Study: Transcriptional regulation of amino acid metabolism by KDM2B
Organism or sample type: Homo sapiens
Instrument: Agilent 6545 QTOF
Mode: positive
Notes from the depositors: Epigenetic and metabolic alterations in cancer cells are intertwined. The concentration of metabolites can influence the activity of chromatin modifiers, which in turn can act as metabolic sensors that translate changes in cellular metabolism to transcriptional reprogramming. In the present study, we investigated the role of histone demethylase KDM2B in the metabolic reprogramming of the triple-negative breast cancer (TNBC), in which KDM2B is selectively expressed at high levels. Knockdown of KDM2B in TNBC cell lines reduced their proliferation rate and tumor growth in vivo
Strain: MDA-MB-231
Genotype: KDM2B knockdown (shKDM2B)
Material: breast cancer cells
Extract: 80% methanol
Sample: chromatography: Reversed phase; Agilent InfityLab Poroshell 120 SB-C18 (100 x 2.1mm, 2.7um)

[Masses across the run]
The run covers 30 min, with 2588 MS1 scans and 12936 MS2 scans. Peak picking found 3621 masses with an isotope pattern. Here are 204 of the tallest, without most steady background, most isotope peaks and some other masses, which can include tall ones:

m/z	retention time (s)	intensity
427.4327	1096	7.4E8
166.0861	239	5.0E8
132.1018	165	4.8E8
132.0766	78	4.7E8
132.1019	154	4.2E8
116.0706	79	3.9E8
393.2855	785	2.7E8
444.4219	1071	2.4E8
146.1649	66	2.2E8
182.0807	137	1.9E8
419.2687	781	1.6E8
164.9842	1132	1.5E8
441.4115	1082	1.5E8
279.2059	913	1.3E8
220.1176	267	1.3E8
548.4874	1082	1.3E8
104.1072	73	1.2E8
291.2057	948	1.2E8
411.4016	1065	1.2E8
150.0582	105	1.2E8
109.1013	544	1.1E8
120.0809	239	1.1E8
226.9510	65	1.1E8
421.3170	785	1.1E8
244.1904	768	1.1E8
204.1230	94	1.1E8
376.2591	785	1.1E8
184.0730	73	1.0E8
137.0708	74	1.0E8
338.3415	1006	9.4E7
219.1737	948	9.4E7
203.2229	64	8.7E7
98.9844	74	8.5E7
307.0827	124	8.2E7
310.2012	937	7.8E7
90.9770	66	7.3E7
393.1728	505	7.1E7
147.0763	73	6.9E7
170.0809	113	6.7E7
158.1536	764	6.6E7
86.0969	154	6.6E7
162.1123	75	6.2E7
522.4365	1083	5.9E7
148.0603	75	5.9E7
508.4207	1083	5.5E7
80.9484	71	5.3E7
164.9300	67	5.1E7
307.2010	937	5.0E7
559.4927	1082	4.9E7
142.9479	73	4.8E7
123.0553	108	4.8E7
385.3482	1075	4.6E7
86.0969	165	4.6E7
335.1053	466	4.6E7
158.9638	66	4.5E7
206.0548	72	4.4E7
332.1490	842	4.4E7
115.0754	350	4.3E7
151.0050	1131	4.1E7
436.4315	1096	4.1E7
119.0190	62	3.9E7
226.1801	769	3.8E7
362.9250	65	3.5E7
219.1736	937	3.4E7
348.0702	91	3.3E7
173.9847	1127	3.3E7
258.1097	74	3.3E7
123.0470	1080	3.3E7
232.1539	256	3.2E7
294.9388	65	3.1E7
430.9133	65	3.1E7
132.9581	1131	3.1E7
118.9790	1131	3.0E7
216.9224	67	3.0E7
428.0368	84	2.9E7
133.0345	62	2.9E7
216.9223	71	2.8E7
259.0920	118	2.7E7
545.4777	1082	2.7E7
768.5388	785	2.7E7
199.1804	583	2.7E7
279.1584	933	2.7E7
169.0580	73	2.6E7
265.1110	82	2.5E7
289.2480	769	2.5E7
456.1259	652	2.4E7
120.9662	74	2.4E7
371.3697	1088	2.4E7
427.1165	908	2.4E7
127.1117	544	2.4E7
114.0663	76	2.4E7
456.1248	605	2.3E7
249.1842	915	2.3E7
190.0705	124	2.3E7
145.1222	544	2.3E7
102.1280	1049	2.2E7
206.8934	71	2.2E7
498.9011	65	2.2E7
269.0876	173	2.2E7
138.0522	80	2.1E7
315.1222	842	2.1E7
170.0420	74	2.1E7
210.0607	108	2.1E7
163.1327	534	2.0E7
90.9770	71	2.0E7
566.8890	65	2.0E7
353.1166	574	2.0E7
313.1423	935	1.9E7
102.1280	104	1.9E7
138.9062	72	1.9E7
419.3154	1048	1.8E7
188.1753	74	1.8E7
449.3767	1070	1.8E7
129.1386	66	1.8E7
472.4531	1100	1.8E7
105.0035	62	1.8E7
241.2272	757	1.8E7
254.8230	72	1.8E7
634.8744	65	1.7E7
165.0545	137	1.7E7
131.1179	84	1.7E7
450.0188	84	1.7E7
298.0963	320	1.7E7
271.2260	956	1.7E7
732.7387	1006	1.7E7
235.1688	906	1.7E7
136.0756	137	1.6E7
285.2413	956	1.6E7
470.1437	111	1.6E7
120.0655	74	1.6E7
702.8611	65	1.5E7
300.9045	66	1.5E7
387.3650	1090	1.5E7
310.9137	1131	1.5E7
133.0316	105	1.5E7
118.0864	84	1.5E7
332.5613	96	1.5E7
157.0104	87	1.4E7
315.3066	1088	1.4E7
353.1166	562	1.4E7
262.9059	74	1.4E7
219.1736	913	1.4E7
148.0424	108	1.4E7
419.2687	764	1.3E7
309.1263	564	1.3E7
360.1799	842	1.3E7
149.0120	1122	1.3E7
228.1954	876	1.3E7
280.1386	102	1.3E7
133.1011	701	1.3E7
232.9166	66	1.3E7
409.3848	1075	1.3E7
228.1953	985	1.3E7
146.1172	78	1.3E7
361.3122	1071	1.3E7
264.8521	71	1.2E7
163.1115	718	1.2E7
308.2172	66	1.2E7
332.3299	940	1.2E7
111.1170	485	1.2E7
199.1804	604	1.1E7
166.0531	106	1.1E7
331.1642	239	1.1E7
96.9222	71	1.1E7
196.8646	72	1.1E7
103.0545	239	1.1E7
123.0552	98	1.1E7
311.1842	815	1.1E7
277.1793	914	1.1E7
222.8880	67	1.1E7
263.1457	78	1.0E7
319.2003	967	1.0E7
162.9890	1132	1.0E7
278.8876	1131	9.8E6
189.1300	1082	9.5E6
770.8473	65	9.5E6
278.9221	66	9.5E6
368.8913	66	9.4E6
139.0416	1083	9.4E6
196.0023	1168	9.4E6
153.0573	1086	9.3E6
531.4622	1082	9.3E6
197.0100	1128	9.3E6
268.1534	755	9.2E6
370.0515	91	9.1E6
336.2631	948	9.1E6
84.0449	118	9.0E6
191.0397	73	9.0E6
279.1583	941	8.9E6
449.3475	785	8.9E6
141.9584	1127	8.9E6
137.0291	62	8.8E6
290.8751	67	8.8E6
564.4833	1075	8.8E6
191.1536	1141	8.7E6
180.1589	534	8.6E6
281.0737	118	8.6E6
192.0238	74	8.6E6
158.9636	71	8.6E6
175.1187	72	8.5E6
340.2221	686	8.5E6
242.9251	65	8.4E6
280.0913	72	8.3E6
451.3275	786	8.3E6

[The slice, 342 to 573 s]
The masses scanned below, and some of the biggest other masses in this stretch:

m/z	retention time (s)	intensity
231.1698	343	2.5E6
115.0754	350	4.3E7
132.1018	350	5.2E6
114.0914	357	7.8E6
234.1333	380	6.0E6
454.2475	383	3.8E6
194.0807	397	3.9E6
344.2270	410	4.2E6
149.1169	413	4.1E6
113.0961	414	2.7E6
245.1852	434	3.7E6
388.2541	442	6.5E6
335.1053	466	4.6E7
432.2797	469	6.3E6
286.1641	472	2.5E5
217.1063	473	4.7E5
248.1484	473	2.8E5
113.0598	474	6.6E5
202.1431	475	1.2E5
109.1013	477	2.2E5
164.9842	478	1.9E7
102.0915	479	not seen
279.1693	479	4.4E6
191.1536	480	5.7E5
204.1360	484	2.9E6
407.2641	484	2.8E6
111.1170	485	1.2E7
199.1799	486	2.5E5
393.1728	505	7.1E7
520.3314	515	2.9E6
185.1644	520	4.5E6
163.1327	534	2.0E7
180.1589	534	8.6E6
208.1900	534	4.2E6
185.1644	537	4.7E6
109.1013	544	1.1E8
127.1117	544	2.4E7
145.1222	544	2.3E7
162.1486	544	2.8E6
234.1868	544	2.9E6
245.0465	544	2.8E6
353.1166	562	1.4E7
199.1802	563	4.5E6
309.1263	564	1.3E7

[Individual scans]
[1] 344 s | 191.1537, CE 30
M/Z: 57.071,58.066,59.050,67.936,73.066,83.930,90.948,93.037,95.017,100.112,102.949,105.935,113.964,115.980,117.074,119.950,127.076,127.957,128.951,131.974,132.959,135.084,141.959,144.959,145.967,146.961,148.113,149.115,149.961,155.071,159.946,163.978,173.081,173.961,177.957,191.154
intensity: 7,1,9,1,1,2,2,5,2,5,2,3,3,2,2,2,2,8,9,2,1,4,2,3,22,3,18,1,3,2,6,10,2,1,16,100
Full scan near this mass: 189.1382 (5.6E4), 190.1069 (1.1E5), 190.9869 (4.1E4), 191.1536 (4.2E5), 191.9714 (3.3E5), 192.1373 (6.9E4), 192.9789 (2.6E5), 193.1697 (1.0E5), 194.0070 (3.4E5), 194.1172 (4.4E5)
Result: Fragments with one fitting formula: 148.113 C10H14N+, 100.112 C6H14N+, 58.066 C3H8N+.

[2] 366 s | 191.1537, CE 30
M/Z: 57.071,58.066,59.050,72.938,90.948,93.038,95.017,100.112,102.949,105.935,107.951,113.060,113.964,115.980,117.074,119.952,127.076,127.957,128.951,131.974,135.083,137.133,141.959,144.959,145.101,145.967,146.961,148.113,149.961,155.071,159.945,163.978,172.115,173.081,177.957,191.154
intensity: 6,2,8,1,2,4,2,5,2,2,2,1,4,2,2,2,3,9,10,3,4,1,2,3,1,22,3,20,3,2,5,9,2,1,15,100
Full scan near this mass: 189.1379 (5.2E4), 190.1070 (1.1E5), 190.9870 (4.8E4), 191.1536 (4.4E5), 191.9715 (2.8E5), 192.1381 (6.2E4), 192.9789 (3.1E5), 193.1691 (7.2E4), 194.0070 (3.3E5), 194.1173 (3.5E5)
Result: Fragments with one fitting formula: 148.113 C10H14N+, 145.101 C11H13+, 137.133 C10H17+, 100.112 C6H14N+, 58.066 C3H8N+, 57.071 C4H9+.

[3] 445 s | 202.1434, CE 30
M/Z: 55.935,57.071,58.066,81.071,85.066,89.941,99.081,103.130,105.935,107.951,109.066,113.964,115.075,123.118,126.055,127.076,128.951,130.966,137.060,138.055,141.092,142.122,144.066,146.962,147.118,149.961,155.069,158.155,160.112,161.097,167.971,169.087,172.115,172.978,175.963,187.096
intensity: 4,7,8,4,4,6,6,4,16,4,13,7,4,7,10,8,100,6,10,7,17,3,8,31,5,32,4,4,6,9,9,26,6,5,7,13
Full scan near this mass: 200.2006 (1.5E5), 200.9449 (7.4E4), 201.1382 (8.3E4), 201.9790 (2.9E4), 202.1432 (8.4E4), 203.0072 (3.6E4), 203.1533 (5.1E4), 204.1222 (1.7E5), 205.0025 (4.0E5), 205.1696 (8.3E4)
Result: C10H20NO3+; most likely C10H16O3 as [M+NH4]+. No structure assigned. Some main peaks are unassigned, so the spectrum may be mixed.

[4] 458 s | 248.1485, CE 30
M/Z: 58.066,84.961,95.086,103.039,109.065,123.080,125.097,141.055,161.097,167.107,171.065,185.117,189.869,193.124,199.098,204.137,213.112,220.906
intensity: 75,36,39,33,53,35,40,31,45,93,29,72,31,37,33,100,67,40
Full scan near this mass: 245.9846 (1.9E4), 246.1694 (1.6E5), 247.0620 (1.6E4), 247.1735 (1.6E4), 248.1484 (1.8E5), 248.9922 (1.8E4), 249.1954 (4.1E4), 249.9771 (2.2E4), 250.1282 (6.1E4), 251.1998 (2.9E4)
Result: Composition C11H22NO5+; not identified further. A better scan would help confirm this.

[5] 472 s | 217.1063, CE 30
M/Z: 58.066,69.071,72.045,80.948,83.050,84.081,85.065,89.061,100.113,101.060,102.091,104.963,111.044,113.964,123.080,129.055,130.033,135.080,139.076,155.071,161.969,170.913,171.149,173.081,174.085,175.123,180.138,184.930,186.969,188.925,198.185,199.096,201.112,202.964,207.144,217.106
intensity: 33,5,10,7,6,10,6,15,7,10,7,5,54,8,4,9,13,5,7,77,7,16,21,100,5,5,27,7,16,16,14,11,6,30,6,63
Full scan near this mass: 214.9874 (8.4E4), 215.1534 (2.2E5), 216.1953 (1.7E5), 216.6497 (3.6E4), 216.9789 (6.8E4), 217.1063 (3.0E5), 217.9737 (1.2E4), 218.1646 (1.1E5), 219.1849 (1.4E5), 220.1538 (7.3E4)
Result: Fragments with one fitting formula: 155.071 C8H11O3+, 129.055 C6H9O3+, 111.044 C6H7O2+, 101.060 C5H9O2+, 89.061 C4H9O2+, 85.065 C5H9O+, 84.081 C5H10N+, 83.050 C5H7O+, 72.045 C3H6NO+, 58.066 C3H8N+.

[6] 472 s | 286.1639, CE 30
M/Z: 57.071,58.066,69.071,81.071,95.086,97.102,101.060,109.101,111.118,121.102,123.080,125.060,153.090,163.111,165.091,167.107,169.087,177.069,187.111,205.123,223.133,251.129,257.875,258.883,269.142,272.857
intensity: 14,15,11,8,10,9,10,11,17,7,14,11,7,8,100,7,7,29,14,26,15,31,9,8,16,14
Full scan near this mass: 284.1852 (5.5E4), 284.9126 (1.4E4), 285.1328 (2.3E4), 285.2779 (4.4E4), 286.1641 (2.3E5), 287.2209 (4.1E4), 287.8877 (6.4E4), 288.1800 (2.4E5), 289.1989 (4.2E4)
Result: C14H24NO5+; most likely C14H20O5 as [M+NH4]+. No structure assigned. (p = 0.96).
Fragment ions: 251.129 = C14H19O4+ | 223.133 = C13H19O3+ | 205.123 = C13H17O2+ | 169.087 = C9H13O3+ | 167.107 = C10H15O2+ | 165.091 = C10H13O2+ | 125.060 = C7H9O2+ | 123.080 = C8H11O+ | 121.102 = C9H13+ | 111.118 = C8H15+ | 109.101 = C8H13+ | 101.060 = C5H9O2+ | 97.102 = C7H13+ | 95.086 = C7H11+ | 69.071 = C5H9+ | 57.071 = C4H9+

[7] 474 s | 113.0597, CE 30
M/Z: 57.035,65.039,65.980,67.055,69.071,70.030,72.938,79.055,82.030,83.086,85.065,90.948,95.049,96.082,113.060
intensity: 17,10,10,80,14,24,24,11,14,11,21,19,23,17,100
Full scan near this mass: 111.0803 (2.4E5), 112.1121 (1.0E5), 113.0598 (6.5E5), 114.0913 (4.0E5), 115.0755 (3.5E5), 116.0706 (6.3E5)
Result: C6H9O2+; most likely C6H8O2 as [M+H]+. No structure assigned. (p = 0.95).
Structure candidates for C6H8O2 [M+H]+, most likely first: 1,2-Cyclohexanedione, O=C1CCCCC1=O, p=0.20 | 3-Methyl-1,2-cyclopentanedione, CC1CCC(=O)C1=O, p=0.06 | 2-Cyclopentenecarboxylic acid, O=C(O)C1C=CCC1, p=0.04 | other, p=0.70
Fragment ions: 113.060 = C6H9O2+ precursor | 95.049 = C6H7O+ | 85.065 = C5H9O+ | 69.071 = C5H9+ | 67.055 = C5H7+ | 65.039 = C5H5+ | 57.035 = C3H5O+

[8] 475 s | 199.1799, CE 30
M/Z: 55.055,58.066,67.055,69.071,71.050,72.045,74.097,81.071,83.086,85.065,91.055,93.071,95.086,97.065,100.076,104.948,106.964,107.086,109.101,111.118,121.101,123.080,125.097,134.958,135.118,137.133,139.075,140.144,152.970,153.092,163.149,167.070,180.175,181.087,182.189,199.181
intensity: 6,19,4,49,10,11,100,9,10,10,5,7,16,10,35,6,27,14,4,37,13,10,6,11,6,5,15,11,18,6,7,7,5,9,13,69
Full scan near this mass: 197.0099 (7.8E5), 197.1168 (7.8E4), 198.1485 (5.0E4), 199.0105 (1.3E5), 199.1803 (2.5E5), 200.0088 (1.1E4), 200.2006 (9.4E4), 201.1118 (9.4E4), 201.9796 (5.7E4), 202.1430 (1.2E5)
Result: C11H23N2O+; most likely C11H22N2O as [M+H]+. No structure assigned. (p = 0.91).
Structure candidates for C11H22N2O [M+H]+, most likely first: 3-cyclohexyl-1,1-diethylurea, CCN(CC)C(=O)NC1CCCCC1, p=0.16 | other, p=0.84
Fragment ions: 199.181 = C11H23N2O+ precursor | 140.144 = C9H18N+ | 137.133 = C10H17+ | 135.118 = C10H15+ | 125.097 = C8H13O+ | 121.101 = C9H13+ | 111.118 = C8H15+ | 109.101 = C8H13+ | 107.086 = C8H11+ | 100.076 = C5H10NO+ | 97.065 = C6H9O+ | 95.086 = C7H11+ | 93.071 = C7H9+ | 91.055 = C7H7+ | 85.065 = C5H9O+ | 83.086 = C6H11+ | 81.071 = C6H9+ | 74.097 = C4H12N+ | 72.045 = C3H6NO+ | 71.050 = C4H7O+ | 69.071 = C5H9+ | 58.066 = C3H8N+ | 55.055 = C4H7+

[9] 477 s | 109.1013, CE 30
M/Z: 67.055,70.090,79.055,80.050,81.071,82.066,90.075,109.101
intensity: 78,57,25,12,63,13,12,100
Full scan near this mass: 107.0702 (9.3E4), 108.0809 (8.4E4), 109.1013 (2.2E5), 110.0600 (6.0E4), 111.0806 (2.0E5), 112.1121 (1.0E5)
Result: Composition C8H13+; not identified further. May be an in-source fragment. (p = 1.00).
Fragment ions: 109.101 = C8H13+ precursor | 81.071 = C6H9+ | 79.055 = C6H7+ | 67.055 = C5H7+

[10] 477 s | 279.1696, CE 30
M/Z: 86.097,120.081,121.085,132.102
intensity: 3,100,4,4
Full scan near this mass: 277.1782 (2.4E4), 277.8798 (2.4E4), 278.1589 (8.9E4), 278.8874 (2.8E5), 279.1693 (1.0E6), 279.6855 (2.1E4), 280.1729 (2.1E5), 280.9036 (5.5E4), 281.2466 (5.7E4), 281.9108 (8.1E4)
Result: Putatively H-Phe-Leu-OH (C15H22N2O3, [M+H]+): CC(C)CC(NC(=O)C(N)Cc1ccccc1)C(=O)O The isomer Phenylalanylisoleucine (CCC(C)C(NC(=O)C(N)Cc1ccccc1)C(=O)O) fits about as well.
Fragment ions: 132.102 = C6H14NO2+ | 120.081 = C8H10N+ | 86.097 = C5H12N+

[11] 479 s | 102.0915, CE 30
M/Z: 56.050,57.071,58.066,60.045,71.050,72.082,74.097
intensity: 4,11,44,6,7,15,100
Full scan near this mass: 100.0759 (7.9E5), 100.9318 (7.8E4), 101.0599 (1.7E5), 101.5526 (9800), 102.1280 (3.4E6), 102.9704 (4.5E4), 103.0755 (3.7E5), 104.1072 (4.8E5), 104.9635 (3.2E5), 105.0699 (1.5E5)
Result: Composition C5H12NO+; not identified further. (p = 1.00).
Fragment ions: 74.097 = C4H12N+ | 72.082 = C4H10N+ | 71.050 = C4H7O+ | 60.045 = C2H6NO+ | 58.066 = C3H8N+ | 57.071 = C4H9+

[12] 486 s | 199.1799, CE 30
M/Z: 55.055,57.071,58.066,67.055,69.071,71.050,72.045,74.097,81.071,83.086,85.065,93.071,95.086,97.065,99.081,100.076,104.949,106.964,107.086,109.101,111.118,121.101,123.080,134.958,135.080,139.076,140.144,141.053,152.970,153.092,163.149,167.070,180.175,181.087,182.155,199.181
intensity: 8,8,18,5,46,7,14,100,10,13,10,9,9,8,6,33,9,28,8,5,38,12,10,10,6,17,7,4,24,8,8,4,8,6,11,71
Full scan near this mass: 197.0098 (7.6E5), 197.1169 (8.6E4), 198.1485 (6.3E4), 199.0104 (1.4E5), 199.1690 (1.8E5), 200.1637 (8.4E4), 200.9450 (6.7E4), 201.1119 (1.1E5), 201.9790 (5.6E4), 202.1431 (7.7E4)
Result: C11H23N2O+; most likely C11H22N2O as [M+H]+. No structure assigned. (p = 0.91).
Structure candidates for C11H22N2O [M+H]+, most likely first: 3-cyclohexyl-1,1-diethylurea, CCN(CC)C(=O)NC1CCCCC1, p=0.16 | other, p=0.84
Fragment ions: 199.181 = C11H23N2O+ precursor | 182.155 = C11H20NO+ | 140.144 = C9H18N+ | 121.101 = C9H13+ | 111.118 = C8H15+ | 109.101 = C8H13+ | 107.086 = C8H11+ | 100.076 = C5H10NO+ | 99.081 = C6H11O+ | 97.065 = C6H9O+ | 95.086 = C7H11+ | 93.071 = C7H9+ | 85.065 = C5H9O+ | 83.086 = C6H11+ | 81.071 = C6H9+ | 74.097 = C4H12N+ | 72.045 = C3H6NO+ | 71.050 = C4H7O+ | 69.071 = C5H9+ | 67.055 = C5H7+ | 58.066 = C3H8N+ | 57.071 = C4H9+ | 55.055 = C4H7+

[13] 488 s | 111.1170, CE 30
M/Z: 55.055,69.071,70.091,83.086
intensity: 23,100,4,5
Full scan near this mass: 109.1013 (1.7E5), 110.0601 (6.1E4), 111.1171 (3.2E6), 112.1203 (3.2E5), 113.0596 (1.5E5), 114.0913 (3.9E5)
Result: Composition C8H15+; not identified further. (p = 1.00).
Fragment ions: 83.086 = C6H11+ | 69.071 = C5H9+ | 55.055 = C4H7+

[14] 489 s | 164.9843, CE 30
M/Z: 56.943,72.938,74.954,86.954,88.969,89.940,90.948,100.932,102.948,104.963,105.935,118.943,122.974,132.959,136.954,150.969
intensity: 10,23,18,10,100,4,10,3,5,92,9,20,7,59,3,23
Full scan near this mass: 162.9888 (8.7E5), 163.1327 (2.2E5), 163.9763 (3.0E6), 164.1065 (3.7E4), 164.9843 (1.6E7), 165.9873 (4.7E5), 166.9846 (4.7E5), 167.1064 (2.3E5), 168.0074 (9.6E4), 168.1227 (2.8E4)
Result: Likely inorganic or metal-containing ion. (p = 0.80)

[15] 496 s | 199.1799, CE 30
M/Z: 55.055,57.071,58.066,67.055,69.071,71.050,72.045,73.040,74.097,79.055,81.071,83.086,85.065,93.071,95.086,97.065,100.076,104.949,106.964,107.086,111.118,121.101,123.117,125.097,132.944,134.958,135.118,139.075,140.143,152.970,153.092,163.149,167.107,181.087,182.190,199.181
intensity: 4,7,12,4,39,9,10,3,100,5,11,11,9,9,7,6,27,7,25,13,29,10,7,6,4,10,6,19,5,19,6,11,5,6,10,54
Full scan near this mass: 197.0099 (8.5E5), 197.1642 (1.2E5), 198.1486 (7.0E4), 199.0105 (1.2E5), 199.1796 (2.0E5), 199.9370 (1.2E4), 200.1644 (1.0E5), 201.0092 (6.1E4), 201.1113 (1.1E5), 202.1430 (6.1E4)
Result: C11H23N2O+; most likely C11H22N2O as [M+H]+. No structure assigned. (p = 0.92).
Structure candidates for C11H22N2O [M+H]+, most likely first: 3-cyclohexyl-1,1-diethylurea, CCN(CC)C(=O)NC1CCCCC1, p=0.16 | other, p=0.84
Fragment ions: 199.181 = C11H23N2O+ precursor | 135.118 = C10H15+ | 125.097 = C8H13O+ | 123.117 = C9H15+ | 121.101 = C9H13+ | 111.118 = C8H15+ | 107.086 = C8H11+ | 100.076 = C5H10NO+ | 97.065 = C6H9O+ | 95.086 = C7H11+ | 93.071 = C7H9+ | 85.065 = C5H9O+ | 83.086 = C6H11+ | 81.071 = C6H9+ | 79.055 = C6H7+ | 74.097 = C4H12N+ | 72.045 = C3H6NO+ | 71.050 = C4H7O+ | 69.071 = C5H9+ | 67.055 = C5H7+ | 58.066 = C3H8N+ | 57.071 = C4H9+ | 55.055 = C4H7+

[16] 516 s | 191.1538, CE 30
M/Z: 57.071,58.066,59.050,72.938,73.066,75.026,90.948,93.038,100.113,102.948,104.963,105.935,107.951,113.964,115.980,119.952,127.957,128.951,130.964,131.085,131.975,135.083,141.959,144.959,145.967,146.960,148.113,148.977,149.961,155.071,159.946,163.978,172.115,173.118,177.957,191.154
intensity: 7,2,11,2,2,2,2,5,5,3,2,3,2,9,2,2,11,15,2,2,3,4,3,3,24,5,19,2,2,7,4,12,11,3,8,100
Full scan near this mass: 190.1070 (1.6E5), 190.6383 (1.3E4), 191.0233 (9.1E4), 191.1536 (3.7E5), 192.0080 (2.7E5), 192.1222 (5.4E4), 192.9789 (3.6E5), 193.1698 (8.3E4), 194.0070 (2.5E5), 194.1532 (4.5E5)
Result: Fragments with one fitting formula: 148.113 C10H14N+, 131.085 C10H11+, 100.113 C6H14N+, 58.066 C3H8N+.

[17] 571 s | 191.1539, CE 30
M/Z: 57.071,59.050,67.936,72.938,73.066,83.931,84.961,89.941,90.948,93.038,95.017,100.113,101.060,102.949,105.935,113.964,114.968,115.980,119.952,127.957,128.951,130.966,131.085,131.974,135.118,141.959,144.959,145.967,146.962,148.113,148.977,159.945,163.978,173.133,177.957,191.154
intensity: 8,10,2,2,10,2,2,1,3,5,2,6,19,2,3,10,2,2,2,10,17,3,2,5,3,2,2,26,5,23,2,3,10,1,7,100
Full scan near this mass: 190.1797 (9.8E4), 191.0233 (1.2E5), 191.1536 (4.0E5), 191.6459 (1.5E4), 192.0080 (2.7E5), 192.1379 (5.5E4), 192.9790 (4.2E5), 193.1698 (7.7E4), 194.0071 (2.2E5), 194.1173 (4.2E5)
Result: Tentative composition C12H19N2+. This spectrum alone may not be enough to confirm it.

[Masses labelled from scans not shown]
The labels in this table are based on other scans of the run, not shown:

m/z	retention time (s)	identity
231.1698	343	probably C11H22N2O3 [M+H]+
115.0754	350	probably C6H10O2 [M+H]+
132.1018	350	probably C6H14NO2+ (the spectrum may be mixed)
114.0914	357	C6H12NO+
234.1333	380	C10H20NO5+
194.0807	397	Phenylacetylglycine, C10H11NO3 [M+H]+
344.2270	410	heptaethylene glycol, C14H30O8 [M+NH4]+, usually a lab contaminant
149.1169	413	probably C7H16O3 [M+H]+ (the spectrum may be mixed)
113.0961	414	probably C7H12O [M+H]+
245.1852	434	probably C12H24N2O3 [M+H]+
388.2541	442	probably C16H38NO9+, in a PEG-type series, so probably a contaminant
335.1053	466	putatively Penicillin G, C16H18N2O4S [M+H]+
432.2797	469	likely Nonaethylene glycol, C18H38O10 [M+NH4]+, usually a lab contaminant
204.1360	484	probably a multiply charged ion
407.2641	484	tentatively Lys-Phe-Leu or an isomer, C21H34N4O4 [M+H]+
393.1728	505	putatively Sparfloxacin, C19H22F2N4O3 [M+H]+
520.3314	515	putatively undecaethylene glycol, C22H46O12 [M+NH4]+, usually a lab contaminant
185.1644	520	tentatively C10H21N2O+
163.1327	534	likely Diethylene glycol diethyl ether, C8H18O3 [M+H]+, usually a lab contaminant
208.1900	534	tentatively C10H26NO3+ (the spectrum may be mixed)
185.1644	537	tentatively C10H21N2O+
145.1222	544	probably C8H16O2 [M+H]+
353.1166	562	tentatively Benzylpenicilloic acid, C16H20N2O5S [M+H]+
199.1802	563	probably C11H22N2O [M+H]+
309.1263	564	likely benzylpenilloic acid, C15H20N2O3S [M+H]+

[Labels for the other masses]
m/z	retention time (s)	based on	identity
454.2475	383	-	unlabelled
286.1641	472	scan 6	probably C14H20O5 [M+NH4]+
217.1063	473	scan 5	unlabelled
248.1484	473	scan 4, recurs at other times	probably C11H22NO5+ (perhaps background, or a peak's tail)
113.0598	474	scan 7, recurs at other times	probably C6H8O2 [M+H]+ (perhaps background, or a peak's tail)
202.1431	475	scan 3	probably C10H16O3 [M+NH4]+ (the spectrum may be mixed)
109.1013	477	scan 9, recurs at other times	C8H13+ (perhaps background, or a peak's tail)
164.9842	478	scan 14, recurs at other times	probably an inorganic or metal-containing ion (perhaps background, or a peak's tail)
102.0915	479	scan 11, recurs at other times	C5H12NO+ (not in the survey scan, so doubtful) (perhaps background, or a peak's tail)
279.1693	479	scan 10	putatively H-Phe-Leu-OH or an isomer, C15H22N2O3 [M+H]+
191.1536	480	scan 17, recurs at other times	tentatively C12H19N2+ (perhaps background, or a peak's tail)
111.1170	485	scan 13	C8H15+
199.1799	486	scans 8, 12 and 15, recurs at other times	probably C11H22N2O [M+H]+ (perhaps background, or a peak's tail)
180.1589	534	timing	probably [M+NH4]+ of the molecule that gives 163.1327 (likely Diethylene glycol diethyl ether), usually a lab contaminant
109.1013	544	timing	probably [M+H-2H2O]+ of the molecule that gives 145.1222 (C8H16O2)
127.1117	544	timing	probably [M+H-H2O]+ of the molecule that gives 145.1222 (C8H16O2)
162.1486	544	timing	probably [M+NH4]+ of the molecule that gives 145.1222 (C8H16O2)
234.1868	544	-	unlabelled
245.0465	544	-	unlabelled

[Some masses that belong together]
- At 534 s, 2 masses probably come from one molecule, likely Diethylene glycol diethyl ether (C8H18O3), usually a lab contaminant: 163.1327 [M+H]+ and 180.1589 [M+NH4]+.
- At 544 s, 4 masses probably come from one molecule, C8H16O2: 145.1222 [M+H]+, 162.1486 [M+NH4]+, 127.1117 [M+H-H2O]+ and 109.1013 [M+H-2H2O]+.